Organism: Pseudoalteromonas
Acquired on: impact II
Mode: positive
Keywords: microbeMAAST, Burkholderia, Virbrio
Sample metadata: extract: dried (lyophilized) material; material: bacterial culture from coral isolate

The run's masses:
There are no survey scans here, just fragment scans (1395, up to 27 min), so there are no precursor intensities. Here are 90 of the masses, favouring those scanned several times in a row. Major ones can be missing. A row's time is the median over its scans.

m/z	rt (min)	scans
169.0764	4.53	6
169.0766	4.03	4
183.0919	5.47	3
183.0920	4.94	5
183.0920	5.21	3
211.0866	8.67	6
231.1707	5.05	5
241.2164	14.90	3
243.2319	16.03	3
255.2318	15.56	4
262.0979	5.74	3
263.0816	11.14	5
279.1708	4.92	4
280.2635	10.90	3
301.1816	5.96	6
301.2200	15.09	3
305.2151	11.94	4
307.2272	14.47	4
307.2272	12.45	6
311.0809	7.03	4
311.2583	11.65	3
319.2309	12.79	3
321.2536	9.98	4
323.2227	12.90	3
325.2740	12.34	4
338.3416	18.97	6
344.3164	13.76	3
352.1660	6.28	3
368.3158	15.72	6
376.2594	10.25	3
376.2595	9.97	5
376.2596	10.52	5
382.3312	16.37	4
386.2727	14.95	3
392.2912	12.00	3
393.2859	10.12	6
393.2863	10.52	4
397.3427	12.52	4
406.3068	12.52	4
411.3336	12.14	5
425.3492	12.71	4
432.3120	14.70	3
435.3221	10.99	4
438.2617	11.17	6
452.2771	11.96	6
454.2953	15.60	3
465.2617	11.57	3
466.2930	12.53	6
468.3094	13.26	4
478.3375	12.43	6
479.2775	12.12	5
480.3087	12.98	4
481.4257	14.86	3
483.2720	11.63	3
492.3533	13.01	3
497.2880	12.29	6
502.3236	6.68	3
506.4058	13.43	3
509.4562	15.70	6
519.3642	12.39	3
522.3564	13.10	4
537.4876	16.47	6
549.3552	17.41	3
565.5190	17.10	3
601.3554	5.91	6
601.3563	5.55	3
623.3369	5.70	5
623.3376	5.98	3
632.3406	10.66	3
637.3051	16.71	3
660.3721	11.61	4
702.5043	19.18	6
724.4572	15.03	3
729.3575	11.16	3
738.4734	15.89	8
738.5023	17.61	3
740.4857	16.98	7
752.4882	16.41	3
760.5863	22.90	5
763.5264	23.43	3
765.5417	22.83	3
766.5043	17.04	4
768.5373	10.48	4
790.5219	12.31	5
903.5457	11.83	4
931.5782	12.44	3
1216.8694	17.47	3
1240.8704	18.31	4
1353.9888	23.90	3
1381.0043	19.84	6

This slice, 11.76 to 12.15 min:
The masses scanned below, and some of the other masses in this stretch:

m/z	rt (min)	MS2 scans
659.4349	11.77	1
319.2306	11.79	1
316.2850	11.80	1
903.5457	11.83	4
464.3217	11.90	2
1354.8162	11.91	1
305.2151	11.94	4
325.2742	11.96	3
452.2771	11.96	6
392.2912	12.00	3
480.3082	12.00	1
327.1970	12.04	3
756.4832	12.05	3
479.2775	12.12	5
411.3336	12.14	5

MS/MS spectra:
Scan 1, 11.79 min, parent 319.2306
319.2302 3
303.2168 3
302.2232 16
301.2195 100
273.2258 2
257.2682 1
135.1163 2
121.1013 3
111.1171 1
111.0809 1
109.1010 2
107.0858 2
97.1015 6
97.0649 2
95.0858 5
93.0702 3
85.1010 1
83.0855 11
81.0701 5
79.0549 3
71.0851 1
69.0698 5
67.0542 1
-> Fragments: 301.2195 C17H33O2S+, 97.1015 C7H13+, 83.0855 C6H11+. C17H35O3S+; most likely C17H34O3S as [M+H]+. No structure assigned.

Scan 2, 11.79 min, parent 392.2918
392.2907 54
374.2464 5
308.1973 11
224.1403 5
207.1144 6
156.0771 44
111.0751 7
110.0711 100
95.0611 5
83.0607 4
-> C22H38N3O3+; most likely C22H37N3O3 as [M+H]+. No structure assigned.

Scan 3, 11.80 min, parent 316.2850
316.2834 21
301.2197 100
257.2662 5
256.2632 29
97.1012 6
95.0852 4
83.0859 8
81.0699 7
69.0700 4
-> Tentative composition C18H38NO3+. This spectrum alone may not be enough to confirm it. Much of the strong signal is not assigned to this ion.

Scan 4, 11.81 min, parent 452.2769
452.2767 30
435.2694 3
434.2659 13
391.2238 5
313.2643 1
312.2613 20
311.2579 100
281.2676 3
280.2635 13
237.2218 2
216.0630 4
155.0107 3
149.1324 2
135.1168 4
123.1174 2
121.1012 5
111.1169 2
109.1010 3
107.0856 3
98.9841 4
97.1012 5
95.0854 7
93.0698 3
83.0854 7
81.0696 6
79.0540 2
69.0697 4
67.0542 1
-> LPE 16:1, C21H42NO7P, [M+H]+; lysophosphatidylethanolamine by its class-specific fragments.

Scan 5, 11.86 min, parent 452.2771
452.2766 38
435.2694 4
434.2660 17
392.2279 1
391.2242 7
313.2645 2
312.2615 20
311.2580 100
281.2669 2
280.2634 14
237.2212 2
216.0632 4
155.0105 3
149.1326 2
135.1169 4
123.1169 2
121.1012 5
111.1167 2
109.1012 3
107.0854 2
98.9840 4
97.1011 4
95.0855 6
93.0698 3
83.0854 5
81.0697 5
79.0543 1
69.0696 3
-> Fragments are those of a lysophosphatidylethanolamine. Mass fits LPE 16:1, C21H42NO7P, as [M+H]+.

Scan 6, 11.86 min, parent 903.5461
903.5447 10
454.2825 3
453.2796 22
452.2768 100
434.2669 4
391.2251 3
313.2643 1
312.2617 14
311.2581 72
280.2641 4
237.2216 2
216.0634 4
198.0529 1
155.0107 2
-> Tentative composition C42H85N2O14P2+.

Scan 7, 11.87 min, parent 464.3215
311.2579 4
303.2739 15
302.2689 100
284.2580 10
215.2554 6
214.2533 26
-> Assigned product ions: 302.2689 C17H36NO3+, 284.2580 C17H34NO2+, 214.2533 C14H32N+. C23H46NO8+; most likely C23H45NO8 as [M+H]+. No structure assigned.

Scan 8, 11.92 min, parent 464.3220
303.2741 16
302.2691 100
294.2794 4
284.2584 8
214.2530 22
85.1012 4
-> Assigned product ions: 302.2691 C17H36NO3+, 294.2794 C19H36NO+, 284.2584 C17H34NO2+, 214.2530 C14H32N+. C23H46NO8+; most likely C23H45NO8 as [M+H]+. No structure assigned. Class: Fatty Acyls.

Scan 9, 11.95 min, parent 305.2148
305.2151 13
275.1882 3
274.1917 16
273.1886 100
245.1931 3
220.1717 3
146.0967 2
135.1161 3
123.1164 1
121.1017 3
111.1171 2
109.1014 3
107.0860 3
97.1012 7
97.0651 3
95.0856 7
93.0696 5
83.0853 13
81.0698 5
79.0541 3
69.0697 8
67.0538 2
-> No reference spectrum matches. Ranked ion formulas (unconfirmed): C16H33O3S+, score 0.62. Top candidate: [M+H]+ of C16H32O3S. Precursor loses CH4O to 273.1886. Low-mass fragments fit 97.1012 C7H13+, 95.0856 C7H11+, 83.0853 C6H11+, 81.0698 C6H9+, 69.0697 C5H9+.

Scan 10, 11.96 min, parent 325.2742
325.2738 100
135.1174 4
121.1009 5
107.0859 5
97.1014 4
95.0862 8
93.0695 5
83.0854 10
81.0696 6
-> Ion formula C20H37O3+; adduct and structure open.

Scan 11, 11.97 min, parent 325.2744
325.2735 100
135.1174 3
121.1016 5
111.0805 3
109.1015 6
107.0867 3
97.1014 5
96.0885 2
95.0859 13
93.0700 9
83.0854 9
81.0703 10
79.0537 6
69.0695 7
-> Peaks explained: 95.0859 C7H11+, 81.0703 C6H9+. Ion formula C20H37O3+; adduct and structure open.

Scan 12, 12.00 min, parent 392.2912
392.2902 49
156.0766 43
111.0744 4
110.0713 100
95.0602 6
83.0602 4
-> Peaks explained: 156.0766 C6H10N3O2+, 110.0713 C5H8N3+, 95.0602 C5H7N2+. C22H38N3O3+; most likely C22H37N3O3 as [M+H]+. No structure assigned. Class: Carboxylic acids and derivatives.

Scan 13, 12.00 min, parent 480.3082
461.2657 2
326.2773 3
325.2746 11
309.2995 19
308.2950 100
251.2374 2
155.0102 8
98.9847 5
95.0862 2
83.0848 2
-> C23H47NO7P+; most likely C23H46NO7P as [M+H]+. No structure assigned. Class: Glycerophospholipids.
Structure candidates for C23H46NO7P [M+H]+, most likely first:
  GP-NAE 18:1, CCCCCCCCC=CCCCCCCCC(=O)NCCOP(=O)(O)OCC(O)CO 50%
  CCCCCCCCC=CCCCCCCCC(=O)C(CN)OP(=O)(O)OCC(O)CO 6%
  not listed 44%

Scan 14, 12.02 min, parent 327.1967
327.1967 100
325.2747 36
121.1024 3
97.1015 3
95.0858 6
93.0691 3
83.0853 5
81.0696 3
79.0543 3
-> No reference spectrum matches. No formula scored well. Low-mass fragments fit 121.1024 C9H13+, 97.1015 C7H13+, 95.0858 C7H11+, 83.0853 C6H11+, 81.0696 C6H9+.

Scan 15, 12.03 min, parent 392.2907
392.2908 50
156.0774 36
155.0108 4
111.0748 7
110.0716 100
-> Fragments: 156.0774 C6H10N3O2+, 110.0716 C5H8N3+. C22H38N3O3+; most likely C22H37N3O3 as [M+H]+. No structure assigned.

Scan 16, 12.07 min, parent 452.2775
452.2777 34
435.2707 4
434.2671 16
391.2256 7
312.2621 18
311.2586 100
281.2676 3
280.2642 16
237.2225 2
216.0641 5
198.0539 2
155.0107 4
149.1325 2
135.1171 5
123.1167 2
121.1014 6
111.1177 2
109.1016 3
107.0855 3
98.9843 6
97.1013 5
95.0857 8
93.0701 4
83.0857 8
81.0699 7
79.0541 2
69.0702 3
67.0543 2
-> Fragments: 434.2671 C21H41NO6P+, 311.2586 C19H35O3+, 280.2642 C18H34NO+. [M+H]+ of LPE 16:1, C21H42NO7P (rule-based lipid annotation).

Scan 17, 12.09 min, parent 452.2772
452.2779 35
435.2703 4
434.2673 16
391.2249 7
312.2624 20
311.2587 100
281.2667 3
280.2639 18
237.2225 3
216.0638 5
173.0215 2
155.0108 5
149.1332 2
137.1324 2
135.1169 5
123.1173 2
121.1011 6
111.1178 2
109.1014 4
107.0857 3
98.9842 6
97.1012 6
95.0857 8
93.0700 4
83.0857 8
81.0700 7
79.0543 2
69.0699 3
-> Peaks explained: 434.2673 C21H41NO6P+, 311.2587 C19H35O3+, 280.2639 C18H34NO+. Level 3: LPE 16:1 | C21H42NO7P | [M+H]+.

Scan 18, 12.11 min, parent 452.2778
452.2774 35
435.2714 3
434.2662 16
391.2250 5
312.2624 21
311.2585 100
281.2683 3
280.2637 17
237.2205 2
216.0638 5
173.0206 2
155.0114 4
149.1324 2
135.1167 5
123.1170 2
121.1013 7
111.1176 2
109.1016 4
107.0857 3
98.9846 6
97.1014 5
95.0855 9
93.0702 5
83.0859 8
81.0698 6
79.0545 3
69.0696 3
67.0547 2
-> Level 3: LPE 16:1 | C21H42NO7P | [M+H]+.

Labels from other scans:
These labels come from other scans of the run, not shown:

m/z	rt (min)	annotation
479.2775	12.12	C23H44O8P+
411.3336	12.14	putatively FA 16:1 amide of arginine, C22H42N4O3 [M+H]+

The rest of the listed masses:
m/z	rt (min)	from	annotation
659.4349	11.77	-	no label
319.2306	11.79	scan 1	probably C17H34O3S [M+H]+
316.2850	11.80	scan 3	tentatively C18H38NO3+ (the spectrum may be mixed)
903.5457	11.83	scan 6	tentatively C42H85N2O14P2+
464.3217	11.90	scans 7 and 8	probably C23H45NO8 [M+H]+
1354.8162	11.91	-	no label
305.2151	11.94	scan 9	no label
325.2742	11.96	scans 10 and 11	C20H37O3+
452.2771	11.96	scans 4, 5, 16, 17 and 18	LPE 16:1, C21H42NO7P [M+H]+
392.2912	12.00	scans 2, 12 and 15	probably C22H37N3O3 [M+H]+
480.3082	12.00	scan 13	probably C23H46NO7P [M+H]+
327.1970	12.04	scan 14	no label
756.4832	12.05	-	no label